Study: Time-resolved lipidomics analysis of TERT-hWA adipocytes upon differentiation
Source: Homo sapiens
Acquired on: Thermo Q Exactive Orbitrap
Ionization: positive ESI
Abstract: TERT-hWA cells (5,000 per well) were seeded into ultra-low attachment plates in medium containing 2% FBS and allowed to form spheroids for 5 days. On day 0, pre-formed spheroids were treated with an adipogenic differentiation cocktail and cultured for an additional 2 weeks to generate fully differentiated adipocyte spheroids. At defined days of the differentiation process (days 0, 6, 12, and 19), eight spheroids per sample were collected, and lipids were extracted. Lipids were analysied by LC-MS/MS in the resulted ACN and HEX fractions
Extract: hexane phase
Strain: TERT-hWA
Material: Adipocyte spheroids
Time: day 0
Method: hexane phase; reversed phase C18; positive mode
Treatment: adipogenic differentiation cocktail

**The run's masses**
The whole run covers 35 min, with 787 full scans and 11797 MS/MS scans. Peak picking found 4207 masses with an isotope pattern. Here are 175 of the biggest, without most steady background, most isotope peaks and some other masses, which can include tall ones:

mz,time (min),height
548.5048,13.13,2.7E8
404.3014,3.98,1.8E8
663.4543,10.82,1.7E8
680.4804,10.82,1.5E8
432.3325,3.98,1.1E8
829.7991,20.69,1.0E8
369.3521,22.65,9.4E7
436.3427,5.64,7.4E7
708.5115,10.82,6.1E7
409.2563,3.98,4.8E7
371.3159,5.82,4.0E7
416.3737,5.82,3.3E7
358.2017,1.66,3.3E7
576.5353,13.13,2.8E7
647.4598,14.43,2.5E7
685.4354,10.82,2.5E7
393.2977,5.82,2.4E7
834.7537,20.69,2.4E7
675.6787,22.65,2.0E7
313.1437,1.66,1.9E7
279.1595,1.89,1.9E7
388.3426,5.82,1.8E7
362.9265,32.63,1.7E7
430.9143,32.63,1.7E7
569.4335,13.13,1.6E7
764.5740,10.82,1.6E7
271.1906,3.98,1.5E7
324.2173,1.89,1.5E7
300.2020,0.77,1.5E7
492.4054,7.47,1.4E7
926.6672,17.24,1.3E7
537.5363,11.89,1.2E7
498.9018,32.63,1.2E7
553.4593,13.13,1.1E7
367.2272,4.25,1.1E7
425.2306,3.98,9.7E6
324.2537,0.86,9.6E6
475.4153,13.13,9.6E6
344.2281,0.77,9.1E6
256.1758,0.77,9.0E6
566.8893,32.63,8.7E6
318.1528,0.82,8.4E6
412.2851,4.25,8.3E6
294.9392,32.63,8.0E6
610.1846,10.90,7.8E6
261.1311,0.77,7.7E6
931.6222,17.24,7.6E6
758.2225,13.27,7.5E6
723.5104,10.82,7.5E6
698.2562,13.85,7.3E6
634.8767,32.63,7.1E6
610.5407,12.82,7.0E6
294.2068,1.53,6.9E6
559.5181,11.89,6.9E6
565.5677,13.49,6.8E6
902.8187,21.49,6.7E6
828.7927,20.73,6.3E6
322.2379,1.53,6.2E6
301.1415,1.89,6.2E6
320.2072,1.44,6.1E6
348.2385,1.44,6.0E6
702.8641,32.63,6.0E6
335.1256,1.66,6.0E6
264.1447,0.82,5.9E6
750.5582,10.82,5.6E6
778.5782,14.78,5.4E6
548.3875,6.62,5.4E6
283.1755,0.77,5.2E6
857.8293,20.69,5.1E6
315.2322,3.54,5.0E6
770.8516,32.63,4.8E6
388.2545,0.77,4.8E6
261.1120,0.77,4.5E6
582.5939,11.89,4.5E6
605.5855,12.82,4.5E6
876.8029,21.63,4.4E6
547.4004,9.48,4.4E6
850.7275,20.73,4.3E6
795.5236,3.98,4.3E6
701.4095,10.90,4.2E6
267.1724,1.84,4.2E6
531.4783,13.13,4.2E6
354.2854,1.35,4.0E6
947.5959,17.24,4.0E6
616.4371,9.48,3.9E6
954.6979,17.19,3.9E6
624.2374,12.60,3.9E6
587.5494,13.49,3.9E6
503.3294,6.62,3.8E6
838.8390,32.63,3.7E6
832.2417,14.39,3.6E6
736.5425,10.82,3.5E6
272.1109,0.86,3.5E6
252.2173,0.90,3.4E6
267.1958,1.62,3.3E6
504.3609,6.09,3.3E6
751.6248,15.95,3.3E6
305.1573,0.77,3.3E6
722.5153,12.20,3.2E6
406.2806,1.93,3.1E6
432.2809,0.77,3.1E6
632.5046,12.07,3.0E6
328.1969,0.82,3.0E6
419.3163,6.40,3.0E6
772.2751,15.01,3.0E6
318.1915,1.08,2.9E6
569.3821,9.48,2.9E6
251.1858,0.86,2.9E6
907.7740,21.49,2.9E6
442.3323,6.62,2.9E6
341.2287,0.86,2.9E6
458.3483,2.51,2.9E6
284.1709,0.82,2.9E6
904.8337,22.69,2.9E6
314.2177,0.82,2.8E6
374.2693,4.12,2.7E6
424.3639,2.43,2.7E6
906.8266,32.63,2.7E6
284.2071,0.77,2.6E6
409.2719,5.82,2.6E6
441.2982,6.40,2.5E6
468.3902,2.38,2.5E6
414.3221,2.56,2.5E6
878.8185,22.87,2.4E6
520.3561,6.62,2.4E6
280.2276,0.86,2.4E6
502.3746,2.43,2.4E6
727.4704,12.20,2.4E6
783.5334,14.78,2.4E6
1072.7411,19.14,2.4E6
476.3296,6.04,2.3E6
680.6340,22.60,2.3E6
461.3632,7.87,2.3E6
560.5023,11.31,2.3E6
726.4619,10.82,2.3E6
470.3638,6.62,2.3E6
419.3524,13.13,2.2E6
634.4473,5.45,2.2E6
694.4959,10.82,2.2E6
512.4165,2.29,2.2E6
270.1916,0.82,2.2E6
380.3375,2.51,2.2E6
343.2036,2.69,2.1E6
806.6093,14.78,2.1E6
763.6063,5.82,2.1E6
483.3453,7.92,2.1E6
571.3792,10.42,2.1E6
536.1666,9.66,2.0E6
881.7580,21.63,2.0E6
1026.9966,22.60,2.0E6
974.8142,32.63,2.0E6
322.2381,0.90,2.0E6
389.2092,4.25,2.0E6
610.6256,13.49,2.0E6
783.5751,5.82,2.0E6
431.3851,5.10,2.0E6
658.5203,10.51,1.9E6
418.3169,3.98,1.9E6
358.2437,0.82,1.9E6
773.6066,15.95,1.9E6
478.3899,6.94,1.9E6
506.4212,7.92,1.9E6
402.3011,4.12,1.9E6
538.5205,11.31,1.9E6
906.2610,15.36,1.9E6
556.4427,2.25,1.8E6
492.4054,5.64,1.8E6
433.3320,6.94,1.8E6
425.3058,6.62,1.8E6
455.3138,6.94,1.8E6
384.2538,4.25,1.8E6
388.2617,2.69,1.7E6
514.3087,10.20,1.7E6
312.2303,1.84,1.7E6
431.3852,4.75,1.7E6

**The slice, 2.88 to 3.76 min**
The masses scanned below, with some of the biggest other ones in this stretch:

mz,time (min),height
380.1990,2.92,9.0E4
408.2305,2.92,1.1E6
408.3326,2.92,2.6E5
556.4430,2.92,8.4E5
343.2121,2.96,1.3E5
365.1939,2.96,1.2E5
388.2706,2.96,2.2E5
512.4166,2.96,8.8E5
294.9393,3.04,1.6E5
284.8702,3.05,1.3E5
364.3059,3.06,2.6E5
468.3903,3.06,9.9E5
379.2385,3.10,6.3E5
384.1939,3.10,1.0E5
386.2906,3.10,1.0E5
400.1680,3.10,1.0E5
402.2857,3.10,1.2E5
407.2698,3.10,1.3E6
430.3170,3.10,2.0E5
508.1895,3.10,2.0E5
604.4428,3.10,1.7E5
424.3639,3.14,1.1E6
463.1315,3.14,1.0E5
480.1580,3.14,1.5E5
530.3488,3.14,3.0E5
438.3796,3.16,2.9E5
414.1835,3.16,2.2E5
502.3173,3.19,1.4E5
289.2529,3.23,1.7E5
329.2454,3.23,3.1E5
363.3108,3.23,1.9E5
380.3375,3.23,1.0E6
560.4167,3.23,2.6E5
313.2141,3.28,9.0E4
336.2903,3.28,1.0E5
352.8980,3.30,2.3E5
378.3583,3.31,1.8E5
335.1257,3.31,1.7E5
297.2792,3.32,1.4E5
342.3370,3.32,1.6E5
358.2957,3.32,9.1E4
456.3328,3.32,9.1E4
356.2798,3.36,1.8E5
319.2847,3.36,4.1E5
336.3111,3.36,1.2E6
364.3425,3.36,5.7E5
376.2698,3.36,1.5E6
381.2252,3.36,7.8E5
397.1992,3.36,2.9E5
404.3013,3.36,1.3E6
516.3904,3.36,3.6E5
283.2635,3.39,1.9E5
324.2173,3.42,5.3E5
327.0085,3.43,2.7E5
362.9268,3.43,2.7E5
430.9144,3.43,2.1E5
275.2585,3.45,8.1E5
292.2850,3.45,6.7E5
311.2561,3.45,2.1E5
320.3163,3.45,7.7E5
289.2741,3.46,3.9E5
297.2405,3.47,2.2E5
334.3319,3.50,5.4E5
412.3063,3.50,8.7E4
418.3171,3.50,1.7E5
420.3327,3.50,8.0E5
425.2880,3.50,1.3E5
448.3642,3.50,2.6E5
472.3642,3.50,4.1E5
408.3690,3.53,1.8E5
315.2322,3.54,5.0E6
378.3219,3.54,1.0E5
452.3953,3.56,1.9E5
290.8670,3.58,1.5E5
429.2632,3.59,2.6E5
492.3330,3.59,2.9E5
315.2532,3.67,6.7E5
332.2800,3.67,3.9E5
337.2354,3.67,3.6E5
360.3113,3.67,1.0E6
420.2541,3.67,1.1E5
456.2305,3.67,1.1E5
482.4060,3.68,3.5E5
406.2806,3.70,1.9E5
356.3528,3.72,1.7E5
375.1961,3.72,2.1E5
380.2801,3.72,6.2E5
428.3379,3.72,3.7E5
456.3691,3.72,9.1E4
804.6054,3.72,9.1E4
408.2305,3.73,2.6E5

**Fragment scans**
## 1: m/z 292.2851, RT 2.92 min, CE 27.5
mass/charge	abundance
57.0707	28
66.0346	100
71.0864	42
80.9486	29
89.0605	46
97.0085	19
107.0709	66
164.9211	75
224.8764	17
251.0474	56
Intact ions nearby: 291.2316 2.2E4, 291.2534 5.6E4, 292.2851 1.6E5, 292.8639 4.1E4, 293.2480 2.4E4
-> C16H38NO3+; most likely C16H34O3 as [M+NH4]+. No structure assigned.

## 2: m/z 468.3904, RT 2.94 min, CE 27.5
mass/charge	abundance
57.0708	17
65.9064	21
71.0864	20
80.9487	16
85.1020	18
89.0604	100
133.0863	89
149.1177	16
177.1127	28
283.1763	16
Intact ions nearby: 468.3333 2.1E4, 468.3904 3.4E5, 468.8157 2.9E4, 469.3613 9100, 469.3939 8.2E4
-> Tentatively Hexaethylene glycol monododecyl ether, CCCCCCCCCCCCOCCOCCOCCOCCOCCOCCO or a related isomer (C24H50O7, [M+NH4]+). Confidence 0.52. Class: Organooxygen compounds.
Peak formulas, by exact mass: 57.0708 = C4H9+; 71.0864 = C5H11+; 85.1020 = C6H13+; 149.1177 = C7H17O3+; 283.1763 = C12H27O7+
Structure candidates for C24H50O7 [M+NH4]+, most likely first: Hexaethylene glycol monododecyl ether, CCCCCCCCCCCCOCCOCCOCCOCCOCCOCCO 0.41; CCCCCCCCCCC(C)OCCOCCOCCOCCOCCOCCO (in silico) 0.03; something else 0.56

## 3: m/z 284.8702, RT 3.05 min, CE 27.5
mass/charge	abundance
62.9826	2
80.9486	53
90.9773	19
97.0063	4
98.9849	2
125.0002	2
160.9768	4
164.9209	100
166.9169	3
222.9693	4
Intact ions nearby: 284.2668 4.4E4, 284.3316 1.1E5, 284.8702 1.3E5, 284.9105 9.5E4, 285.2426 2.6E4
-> Likely inorganic or metal-containing ion. Confidence 0.80. The spectrum may be mixed.

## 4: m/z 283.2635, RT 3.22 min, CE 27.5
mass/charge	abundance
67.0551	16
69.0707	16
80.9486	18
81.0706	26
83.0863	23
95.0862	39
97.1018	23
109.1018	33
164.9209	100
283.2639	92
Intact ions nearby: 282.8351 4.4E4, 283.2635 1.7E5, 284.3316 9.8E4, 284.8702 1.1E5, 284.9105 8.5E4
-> C18H35O2+; most likely C18H34O2 as [M+H]+. No structure assigned. Confidence 0.91.
Peak formulas, by exact mass: 67.0551 = C5H7+; 69.0707 = C5H9+; 81.0706 = C6H9+; 83.0863 = C6H11+; 95.0862 = C7H11+; 97.1018 = C7H13+; 109.1018 = C8H13+; 283.2639 = C18H35O2+ (precursor)

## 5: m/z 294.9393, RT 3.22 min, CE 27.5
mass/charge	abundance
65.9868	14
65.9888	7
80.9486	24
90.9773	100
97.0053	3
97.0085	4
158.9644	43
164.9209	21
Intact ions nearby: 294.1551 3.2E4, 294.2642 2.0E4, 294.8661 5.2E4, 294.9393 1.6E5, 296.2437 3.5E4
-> Likely salt cluster ion. Confidence 0.80.

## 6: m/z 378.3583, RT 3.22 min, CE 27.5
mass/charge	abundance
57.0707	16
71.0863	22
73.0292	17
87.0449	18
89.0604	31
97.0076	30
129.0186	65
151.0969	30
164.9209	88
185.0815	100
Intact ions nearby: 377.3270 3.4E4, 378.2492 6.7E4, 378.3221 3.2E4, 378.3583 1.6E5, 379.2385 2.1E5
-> Best ion formula, uncertain: C21H48NO4+. The spectrum may be mixed.

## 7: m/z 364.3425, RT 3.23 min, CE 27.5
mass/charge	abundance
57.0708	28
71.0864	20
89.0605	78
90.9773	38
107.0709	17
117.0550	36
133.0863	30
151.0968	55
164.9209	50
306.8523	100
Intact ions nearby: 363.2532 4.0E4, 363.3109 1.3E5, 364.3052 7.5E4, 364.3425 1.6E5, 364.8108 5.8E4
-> Best ion formula, uncertain: C20H46NO4+. Confidence 0.76. The spectrum may be mixed.
Peak formulas, by exact mass: 57.0708 = C4H9+; 71.0864 = C5H11+; 107.0709 = C4H11O3+; 117.0550 = C5H9O3+; 151.0968 = C6H15O4+

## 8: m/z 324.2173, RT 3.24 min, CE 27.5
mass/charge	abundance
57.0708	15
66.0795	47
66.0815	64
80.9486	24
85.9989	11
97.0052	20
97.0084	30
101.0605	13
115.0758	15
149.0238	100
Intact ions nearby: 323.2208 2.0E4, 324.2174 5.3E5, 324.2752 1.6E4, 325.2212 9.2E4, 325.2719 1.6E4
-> C18H30NO4+; most likely C18H26O4 as [M+NH4]+. No structure assigned. Some main peaks are unassigned, so the spectrum may be mixed.

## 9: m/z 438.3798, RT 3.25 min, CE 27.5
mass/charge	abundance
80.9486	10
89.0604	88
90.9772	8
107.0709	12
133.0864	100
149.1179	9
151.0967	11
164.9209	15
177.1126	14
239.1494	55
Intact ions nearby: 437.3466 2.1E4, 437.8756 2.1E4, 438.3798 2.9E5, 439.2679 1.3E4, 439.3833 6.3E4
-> C23H52NO6+; most likely C23H48O6 as [M+NH4]+. No structure assigned. Confidence 0.84. Class: Organooxygen compounds.
Peak formulas, by exact mass: 107.0709 = C4H11O3+; 149.1179 = C7H17O3+; 151.0967 = C6H15O4+; 239.1494 = C10H23O6+
Structure candidates for C23H48O6 [M+NH4]+, most likely first: 2-[2-[2-[2-(2-tridecoxyethoxy)ethoxy]ethoxy]ethoxy]ethanol, CCCCCCCCCCCCCOCCOCCOCCOCCOCCO 0.15; CCCCCCCCCCCC(C)OCCOCCOCCOCCOCCO (in silico) 0.08; something else 0.77

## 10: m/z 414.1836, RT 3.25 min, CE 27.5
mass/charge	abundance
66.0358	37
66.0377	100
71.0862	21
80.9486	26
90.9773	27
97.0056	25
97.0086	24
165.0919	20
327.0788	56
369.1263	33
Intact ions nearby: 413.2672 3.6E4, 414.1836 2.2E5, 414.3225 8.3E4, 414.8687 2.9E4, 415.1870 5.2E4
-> Neutral losses: C2H7N to 369.1263. Low-mass fragments fit 165.0919 C10H13O2+, 71.0862 C5H11+.

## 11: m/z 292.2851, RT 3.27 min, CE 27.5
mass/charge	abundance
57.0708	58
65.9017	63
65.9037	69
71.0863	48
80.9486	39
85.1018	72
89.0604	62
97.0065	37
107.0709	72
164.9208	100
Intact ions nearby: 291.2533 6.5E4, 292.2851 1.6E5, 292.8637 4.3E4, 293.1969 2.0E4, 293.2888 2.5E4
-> C16H38NO3+; most likely C16H34O3 as [M+NH4]+. No structure assigned. Some main peaks are unassigned, so the spectrum may be mixed.

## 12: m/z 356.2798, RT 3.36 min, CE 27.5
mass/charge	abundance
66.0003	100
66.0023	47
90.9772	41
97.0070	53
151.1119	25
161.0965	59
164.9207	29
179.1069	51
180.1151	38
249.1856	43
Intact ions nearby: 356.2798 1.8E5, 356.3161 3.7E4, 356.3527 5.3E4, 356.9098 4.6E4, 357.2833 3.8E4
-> Best ion formula, uncertain: C20H38NO4+. Another ion of the same compound would help confirm this. Some main peaks are unassigned, so the spectrum may be mixed.

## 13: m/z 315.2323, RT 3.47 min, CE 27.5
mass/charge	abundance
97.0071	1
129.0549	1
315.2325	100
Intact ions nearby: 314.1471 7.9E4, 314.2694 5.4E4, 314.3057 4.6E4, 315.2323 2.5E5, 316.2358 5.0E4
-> The ion is C21H31O2+. This scan alone may not settle the call.

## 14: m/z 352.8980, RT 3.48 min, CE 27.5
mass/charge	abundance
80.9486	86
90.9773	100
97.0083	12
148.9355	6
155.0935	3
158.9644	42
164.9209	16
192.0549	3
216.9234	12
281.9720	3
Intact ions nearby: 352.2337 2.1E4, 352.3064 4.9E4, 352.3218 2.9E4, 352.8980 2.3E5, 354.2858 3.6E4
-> Likely inorganic or metal-containing ion. Confidence 0.80.

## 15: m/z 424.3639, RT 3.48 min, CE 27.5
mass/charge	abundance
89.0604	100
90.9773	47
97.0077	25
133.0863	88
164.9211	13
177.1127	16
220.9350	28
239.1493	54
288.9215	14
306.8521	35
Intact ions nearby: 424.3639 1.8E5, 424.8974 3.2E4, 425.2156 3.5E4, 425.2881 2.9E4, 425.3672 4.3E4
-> Tentatively Laureth-5, CCCCCCCCCCCCOCCOCCOCCOCCOCCO or a related isomer (C22H46O6, [M+NH4]+). Confidence 0.59. Class: Organooxygen compounds.
Peak formulas, by exact mass: 239.1493 = C10H23O6+

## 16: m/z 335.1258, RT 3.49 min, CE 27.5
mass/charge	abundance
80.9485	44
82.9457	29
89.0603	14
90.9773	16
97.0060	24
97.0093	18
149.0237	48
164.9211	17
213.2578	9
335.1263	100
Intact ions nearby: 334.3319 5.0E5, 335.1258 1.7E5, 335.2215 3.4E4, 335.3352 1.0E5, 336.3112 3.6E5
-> The ion is C19H20NaO4+. Another ion of the same compound would help confirm this. The spectrum may be mixed.

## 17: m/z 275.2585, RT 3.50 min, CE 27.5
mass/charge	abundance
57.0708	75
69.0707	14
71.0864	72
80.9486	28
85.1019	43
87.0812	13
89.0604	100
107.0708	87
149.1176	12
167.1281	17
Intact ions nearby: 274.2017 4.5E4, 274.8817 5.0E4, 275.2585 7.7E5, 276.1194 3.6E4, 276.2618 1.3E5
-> This mass peaks at the same time as that of scan 1, and together they fit one molecule, C16H34O3, as [M+NH4]+ there and [M+H]+ here. Likely 2-(2-dodecoxyethoxy)ethanol, CCCCCCCCCCCCOCCOCCO or a close isomer (C16H34O3, [M+H]+). Confidence 0.75. Class: Organooxygen compounds.
Peak formulas, by exact mass: 57.0708 = C4H9+; 69.0707 = C5H9+; 71.0864 = C5H11+; 85.1019 = C6H13+; 87.0812 = C5H11O+; 107.0708 = C4H11O3+; 149.1176 = C7H17O3+

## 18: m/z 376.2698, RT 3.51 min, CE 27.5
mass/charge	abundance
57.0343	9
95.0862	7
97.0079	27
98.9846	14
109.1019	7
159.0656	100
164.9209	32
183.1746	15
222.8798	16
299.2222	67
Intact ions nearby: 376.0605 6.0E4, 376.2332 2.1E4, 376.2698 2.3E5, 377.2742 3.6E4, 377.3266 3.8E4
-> C19H38NO6+; most likely C19H34O6 as [M+NH4]+. No structure assigned. Confidence 0.93. Class: Glycerolipids. This scan alone may not settle the call.
Peak formulas, by exact mass: 57.0343 = C3H5O+; 95.0862 = C7H11+; 109.1019 = C8H13+; 159.0656 = C7H11O4+; 183.1746 = C12H23O+; 299.2222 = C17H31O4+ loss of C2H7NO2

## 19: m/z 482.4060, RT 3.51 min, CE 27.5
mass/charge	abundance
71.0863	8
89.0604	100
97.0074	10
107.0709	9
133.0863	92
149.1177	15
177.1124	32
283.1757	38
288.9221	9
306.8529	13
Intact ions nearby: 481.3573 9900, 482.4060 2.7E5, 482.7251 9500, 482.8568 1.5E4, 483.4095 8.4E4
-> C25H56NO7+; most likely C25H52O7 as [M+NH4]+. No structure assigned. Confidence 0.89. Class: Organooxygen compounds.
Peak formulas, by exact mass: 71.0863 = C5H11+; 107.0709 = C4H11O3+; 149.1177 = C7H17O3+; 283.1757 = C12H27O7+
Structure candidates for C25H52O7 [M+NH4]+, most likely first: CCCCCCCCCCCCCOCCOCCOCCOCCOCCOCCO 0.27; CCCCCCCCCCCC(C)OCCOCCOCCOCCOCCOCCO (in silico) 0.08; something else 0.65

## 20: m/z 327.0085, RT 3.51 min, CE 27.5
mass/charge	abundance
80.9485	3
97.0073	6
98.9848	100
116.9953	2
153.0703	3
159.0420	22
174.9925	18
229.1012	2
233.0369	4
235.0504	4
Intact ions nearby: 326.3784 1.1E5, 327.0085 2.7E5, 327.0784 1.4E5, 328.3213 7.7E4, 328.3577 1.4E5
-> Best ion formula, uncertain: C9H19Cl3O4P+.

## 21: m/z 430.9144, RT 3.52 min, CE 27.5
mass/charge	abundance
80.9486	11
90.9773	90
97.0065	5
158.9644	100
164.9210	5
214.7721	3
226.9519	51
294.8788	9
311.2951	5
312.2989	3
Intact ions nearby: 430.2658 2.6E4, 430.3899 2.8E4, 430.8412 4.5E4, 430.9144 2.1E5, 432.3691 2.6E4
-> Likely salt cluster ion. Confidence 0.84.

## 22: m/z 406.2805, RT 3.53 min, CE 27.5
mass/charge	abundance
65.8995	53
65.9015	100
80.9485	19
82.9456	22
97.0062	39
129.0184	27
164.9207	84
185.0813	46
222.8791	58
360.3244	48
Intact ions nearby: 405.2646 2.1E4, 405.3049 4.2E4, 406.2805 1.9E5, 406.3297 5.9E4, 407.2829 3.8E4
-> Best ion formula, uncertain: C20H40NO7+. The call may need more than this one scan. Some main peaks are unassigned, so the spectrum may be mixed.

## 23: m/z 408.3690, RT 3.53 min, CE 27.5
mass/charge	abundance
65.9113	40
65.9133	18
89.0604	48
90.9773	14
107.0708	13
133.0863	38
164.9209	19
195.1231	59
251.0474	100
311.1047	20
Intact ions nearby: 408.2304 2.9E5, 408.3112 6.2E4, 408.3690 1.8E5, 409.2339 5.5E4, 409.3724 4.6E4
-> Best ion formula, uncertain: C22H50NO5+. Some main peaks are unassigned, so the spectrum may be mixed. The spectrum may be mixed.

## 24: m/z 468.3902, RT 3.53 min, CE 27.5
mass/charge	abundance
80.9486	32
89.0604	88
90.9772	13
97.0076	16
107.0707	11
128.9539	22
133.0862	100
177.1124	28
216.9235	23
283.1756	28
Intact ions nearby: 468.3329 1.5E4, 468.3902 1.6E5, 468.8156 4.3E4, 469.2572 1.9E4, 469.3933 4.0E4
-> C24H54NO7+; most likely C24H50O7 as [M+NH4]+. No structure assigned. Confidence 0.80. Class: Organooxygen compounds.
Peak formulas, by exact mass: 107.0707 = C4H11O3+; 283.1756 = C12H27O7+
Structure candidates for C24H50O7 [M+NH4]+, most likely first: Hexaethylene glycol monododecyl ether, CCCCCCCCCCCCOCCOCCOCCOCCOCCOCCO 0.20; something else 0.80

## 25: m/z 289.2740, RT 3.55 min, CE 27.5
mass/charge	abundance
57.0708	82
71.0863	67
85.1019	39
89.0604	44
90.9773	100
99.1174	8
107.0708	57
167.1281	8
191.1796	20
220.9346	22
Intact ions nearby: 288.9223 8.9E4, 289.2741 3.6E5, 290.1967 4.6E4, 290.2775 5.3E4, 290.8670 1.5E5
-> C17H37O3+; most likely C17H36O3 as [M+H]+. No structure assigned. Confidence 0.98. Class: Organooxygen compounds.
Peak formulas, by exact mass: 57.0708 = C4H9+; 71.0863 = C5H11+; 85.1019 = C6H13+; 99.1174 = C7H15+; 107.0708 = C4H11O3+; 191.1796 = C14H23+

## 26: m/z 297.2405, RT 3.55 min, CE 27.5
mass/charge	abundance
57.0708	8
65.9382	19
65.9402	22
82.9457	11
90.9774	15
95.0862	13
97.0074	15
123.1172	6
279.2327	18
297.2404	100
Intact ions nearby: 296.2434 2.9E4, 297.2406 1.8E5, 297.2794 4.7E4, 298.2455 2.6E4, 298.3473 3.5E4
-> The ion is C16H34NaO3+. Another ion of the same compound would help confirm this.

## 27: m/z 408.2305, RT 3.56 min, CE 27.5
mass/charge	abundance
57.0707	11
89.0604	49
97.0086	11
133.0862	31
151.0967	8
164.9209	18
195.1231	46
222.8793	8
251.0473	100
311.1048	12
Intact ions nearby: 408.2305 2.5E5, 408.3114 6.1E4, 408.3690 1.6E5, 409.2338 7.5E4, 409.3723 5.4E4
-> Low-mass fragments fit 151.0967 C6H15O4+, 133.0862 C6H13O3+, 89.0604 C4H9O2+. Possible markers: 133.0862 (polyethylene glycol unit), 89.0604 (polyethylene glycol unit). The spectrum may be mixed.

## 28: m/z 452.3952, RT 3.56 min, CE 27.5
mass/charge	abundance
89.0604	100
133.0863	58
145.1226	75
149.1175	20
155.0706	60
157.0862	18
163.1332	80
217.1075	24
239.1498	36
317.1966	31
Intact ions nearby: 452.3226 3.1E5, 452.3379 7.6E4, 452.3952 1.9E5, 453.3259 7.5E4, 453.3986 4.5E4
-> C24H54NO6+; most likely C24H50O6 as [M+NH4]+. No structure assigned. Confidence 0.79. The spectrum may be mixed.
Peak formulas, by exact mass: 145.1226 = C8H17O2+; 149.1175 = C7H17O3+; 155.0706 = C8H11O3+; 157.0862 = C8H13O3+; 163.1332 = C8H19O3+; 239.1498 = C10H23O6+
Structure candidates for C24H50O6 [M+NH4]+, most likely first: CCCCCCCCCCCCCCOCCOCCOCCOCCOCCO 0.19; CCCCCCCCCCOCCOCCOCCOCCOCCOCCCC 0.09; something else 0.72

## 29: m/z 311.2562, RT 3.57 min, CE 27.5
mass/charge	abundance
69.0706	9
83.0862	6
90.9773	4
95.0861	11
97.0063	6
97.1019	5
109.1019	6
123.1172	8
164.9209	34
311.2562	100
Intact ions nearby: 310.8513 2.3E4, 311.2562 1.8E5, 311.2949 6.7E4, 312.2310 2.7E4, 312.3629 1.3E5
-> C17H36NaO3+; most likely C17H36O3 as [M+Na]+. No structure assigned. Confidence 0.91. Class: Organooxygen compounds. Another ion of the same compound would help confirm this.
Peak formulas, by exact mass: 69.0706 = C5H9+; 83.0862 = C6H11+; 95.0861 = C7H11+; 97.1019 = C7H13+; 109.1019 = C8H13+; 123.1172 = C9H15+; 311.2562 = C17H36NaO3+ (precursor)

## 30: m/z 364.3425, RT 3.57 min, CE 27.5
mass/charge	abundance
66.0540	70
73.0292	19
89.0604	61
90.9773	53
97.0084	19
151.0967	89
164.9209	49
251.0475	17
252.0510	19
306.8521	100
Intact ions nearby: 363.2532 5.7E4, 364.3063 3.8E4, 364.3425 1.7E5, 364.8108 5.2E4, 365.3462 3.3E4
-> Best ion formula, uncertain: C20H46NO4+. The spectrum may be mixed.

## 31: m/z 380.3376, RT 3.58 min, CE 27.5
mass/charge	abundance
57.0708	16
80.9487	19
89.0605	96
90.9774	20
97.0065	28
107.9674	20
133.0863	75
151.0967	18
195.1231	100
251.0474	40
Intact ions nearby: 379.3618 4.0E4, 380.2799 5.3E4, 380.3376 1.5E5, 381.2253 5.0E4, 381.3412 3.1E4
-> Tentatively 3,6,9,12-Tetraoxatetracosan-1-ol, CCCCCCCCCCCCOCCOCCOCCOCCO or a related isomer (C20H42O5, [M+NH4]+). Confidence 0.59. Class: Organooxygen compounds. The spectrum may be mixed.
Peak formulas, by exact mass: 57.0708 = C4H9+; 151.0967 = C6H15O4+; 195.1231 = C8H19O5+

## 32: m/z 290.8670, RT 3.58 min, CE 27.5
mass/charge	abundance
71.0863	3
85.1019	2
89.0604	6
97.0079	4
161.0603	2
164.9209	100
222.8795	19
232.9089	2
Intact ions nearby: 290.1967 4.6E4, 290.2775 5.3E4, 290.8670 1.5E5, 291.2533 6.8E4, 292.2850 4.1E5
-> Likely inorganic or metal-containing ion. Confidence 0.80.

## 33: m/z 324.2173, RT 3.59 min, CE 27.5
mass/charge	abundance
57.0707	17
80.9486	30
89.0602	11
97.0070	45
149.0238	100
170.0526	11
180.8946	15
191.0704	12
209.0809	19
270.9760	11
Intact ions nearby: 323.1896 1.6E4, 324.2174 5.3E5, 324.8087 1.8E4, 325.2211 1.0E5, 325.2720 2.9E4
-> C18H30NO4+; most likely C18H26O4 as [M+NH4]+. No structure assigned. Confidence 0.81. Class: Benzene and substituted derivatives. This scan alone may not settle the call.
Peak formulas, by exact mass: 57.0707 = C4H9+; 149.0238 = C8H5O3+; 209.0809 = C11H13O4+

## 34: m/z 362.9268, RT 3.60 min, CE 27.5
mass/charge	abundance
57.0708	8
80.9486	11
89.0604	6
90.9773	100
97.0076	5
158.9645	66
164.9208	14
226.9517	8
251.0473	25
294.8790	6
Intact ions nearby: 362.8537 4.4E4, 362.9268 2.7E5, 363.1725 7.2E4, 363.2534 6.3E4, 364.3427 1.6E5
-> Likely salt cluster ion. Confidence 0.94.

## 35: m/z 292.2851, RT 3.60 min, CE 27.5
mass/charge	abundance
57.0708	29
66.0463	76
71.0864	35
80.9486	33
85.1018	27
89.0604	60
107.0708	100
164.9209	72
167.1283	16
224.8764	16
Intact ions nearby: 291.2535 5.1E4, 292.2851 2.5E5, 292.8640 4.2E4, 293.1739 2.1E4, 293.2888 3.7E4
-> Appears at about the same time as scan 17, and the two masses fit one molecule, C16H34O3, as [M+H]+ there and [M+NH4]+ here. That would make the ion C16H38NO3+.
Peak formulas, by exact mass: 57.0708 = C4H9+; 71.0864 = C5H11+; 85.1018 = C6H13+; 107.0708 = C4H11O3+
Structure candidates for C16H34O3 [M+NH4]+, most likely first: 2-(2-dodecoxyethoxy)ethanol, CCCCCCCCCCCCOCCOCCO 0.34; something else 0.66

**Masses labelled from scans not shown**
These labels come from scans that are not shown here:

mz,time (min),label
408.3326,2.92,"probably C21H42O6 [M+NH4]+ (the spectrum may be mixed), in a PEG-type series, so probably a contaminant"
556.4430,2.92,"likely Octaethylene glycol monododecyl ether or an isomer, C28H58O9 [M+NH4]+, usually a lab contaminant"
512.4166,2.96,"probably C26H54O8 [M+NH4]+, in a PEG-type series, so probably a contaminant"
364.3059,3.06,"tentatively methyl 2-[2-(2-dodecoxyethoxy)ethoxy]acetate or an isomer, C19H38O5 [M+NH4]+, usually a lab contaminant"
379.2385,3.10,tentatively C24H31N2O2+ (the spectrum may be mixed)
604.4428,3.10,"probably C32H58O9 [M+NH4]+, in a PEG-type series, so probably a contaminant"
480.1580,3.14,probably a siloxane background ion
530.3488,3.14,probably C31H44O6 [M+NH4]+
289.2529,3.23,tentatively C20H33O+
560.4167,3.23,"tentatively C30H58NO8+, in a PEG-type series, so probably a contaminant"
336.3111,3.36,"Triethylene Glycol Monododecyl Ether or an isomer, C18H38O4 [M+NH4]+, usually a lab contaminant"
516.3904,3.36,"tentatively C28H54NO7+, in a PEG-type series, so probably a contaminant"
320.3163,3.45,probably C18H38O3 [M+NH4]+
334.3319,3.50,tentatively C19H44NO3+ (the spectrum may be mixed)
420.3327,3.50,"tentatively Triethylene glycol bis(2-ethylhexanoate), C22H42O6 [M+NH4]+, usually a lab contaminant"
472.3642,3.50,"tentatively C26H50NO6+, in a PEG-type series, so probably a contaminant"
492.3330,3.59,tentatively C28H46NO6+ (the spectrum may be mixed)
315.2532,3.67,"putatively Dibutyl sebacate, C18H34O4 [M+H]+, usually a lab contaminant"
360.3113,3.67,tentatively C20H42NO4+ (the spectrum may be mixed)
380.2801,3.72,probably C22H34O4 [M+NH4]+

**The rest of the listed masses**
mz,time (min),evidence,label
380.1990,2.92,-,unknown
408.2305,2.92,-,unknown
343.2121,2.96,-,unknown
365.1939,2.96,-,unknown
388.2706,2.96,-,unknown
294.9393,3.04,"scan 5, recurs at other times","probably a salt cluster ion (perhaps background, or a peak's tail)"
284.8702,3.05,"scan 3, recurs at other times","probably an inorganic or metal-containing ion (perhaps background, or a peak's tail)"
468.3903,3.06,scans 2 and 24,"tentatively Hexaethylene glycol monododecyl ether or an isomer, C24H50O7 [M+NH4]+, usually a lab contaminant"
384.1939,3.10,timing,probably [M+Na]+ of the molecule that gives 379.2385 (tentatively C24H27NO2)
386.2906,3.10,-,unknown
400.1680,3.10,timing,probably [M+K]+ of the molecule that gives 379.2385 (tentatively C24H27NO2)
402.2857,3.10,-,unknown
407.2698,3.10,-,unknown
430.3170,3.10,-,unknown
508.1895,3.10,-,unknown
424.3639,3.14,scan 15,"tentatively Laureth-5 or an isomer, C22H46O6 [M+NH4]+, usually a lab contaminant"
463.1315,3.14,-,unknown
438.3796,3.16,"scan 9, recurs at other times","probably C23H48O6 [M+NH4]+ (perhaps background, or a peak's tail)"
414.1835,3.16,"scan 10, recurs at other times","unknown (perhaps background, or a peak's tail)"
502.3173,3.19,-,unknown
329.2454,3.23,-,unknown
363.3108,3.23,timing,"probably [M+H]+ of the molecule that gives 380.3375 (tentatively 3,6,9,12-Tetraoxatetracosan-1-ol or an isomer), usually a lab contaminant"
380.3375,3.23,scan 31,"tentatively 3,6,9,12-Tetraoxatetracosan-1-ol or an isomer, C20H42O5 [M+NH4]+ (the spectrum may be mixed), usually a lab contaminant"
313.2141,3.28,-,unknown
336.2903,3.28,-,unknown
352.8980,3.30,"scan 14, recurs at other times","probably an inorganic or metal-containing ion (perhaps background, or a peak's tail)"
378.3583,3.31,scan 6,tentatively C21H48NO4+ (the spectrum may be mixed)
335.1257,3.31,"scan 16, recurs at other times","probably C19H20NaO4+ (the spectrum may be mixed) (perhaps background, or a peak's tail)"
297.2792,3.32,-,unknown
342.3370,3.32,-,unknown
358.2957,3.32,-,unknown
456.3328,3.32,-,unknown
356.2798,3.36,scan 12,tentatively C20H38NO4+ (the spectrum may be mixed)
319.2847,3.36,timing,"probably [M+H]+ of the molecule that gives 336.3111 (Triethylene Glycol Monododecyl Ether or an isomer), usually a lab contaminant"
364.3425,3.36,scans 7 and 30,tentatively C20H46NO4+ (the spectrum may be mixed)
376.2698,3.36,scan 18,probably C19H34O6 [M+NH4]+
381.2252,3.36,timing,probably [M+Na]+ of the molecule that gives 376.2698 (C19H34O6)
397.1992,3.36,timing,probably [M+K]+ of the molecule that gives 376.2698 (C19H34O6)
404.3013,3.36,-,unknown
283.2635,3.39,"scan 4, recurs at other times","probably C18H34O2 [M+H]+ (perhaps background, or a peak's tail)"
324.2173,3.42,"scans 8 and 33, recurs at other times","probably C18H26O4 [M+NH4]+ (the spectrum may be mixed) (perhaps background, or a peak's tail)"
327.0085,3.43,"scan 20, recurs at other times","tentatively C9H19Cl3O4P+ (perhaps background, or a peak's tail)"
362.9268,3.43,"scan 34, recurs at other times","probably a salt cluster ion (perhaps background, or a peak's tail)"
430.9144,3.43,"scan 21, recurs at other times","probably a salt cluster ion (perhaps background, or a peak's tail)"
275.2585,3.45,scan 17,"likely 2-(2-dodecoxyethoxy)ethanol or an isomer, C16H34O3 [M+H]+, usually a lab contaminant"
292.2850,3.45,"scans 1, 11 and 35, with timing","probably [M+NH4]+ of the molecule that gives 275.2585 (likely 2-(2-dodecoxyethoxy)ethanol or an isomer), usually a lab contaminant"
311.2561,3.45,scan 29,probably C17H36O3 [M+Na]+
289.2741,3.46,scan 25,probably C17H36O3 [M+H]+
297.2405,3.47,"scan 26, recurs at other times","probably C16H34NaO3+ (perhaps background, or a peak's tail)"
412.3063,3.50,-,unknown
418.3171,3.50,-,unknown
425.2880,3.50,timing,"probably [M+Na]+ of the molecule that gives 420.3327 (tentatively Triethylene glycol bis(2-ethylhexanoate)), usually a lab contaminant"
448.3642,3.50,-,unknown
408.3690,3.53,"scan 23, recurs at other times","tentatively C22H50NO5+ (the spectrum may be mixed) (perhaps background, or a peak's tail)"
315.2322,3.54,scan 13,probably C21H31O2+
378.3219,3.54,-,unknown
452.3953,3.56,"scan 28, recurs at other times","probably C24H50O6 [M+NH4]+ (the spectrum may be mixed) (perhaps background, or a peak's tail)"
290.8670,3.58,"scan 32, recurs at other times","probably an inorganic or metal-containing ion (perhaps background, or a peak's tail)"
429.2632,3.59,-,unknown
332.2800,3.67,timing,"probably [M+NH4]+ of the molecule that gives 315.2532 (putatively Dibutyl sebacate), usually a lab contaminant"
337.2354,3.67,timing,"probably [M+Na]+ of the molecule that gives 315.2532 (putatively Dibutyl sebacate), usually a lab contaminant"
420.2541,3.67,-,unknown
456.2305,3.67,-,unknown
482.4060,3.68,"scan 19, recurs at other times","probably C25H52O7 [M+NH4]+ (perhaps background, or a peak's tail)"
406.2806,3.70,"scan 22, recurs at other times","tentatively C20H40NO7+ (the spectrum may be mixed) (perhaps background, or a peak's tail)"
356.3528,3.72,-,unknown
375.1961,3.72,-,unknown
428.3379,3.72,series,"probably a PEG-type polymer or detergent, one of a series 44.026 Da apart in neutral mass"
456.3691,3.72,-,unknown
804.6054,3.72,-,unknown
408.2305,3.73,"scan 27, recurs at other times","unknown (perhaps background, or a peak's tail)"

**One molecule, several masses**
- At 3.10 min, 3 masses probably come from one molecule, C24H27NO2: 379.2385 [M+NH4]+, 384.1939 [M+Na]+ and 400.1680 [M+K]+.
- At 3.23 min, 2 masses probably come from one molecule, tentatively 3,6,9,12-Tetraoxatetracosan-1-ol or an isomer (C20H42O5), usually a lab contaminant: 380.3375 [M+NH4]+ and 363.3108 [M+H]+.
- At 3.36 min, 2 masses probably come from one molecule, Triethylene Glycol Monododecyl Ether or an isomer (C18H38O4), usually a lab contaminant: 336.3111 [M+NH4]+ and 319.2847 [M+H]+.
- At 3.36 min, 3 masses probably come from one molecule, C19H34O6: 376.2698 [M+NH4]+, 381.2252 [M+Na]+ and 397.1992 [M+K]+.
- At 3.45 min, 2 masses probably come from one molecule, likely 2-(2-dodecoxyethoxy)ethanol or an isomer (C16H34O3), usually a lab contaminant: 275.2585 [M+H]+ and 292.2850 [M+NH4]+.
- At 3.50 min, 2 masses probably come from one molecule, tentatively Triethylene glycol bis(2-ethylhexanoate) (C22H42O6), usually a lab contaminant: 420.3327 [M+NH4]+ and 425.2880 [M+Na]+.
- At 3.67 min, 3 masses probably come from one molecule, putatively Dibutyl sebacate (C18H34O4), usually a lab contaminant: 315.2532 [M+H]+, 337.2354 [M+Na]+ and 332.2800 [M+NH4]+.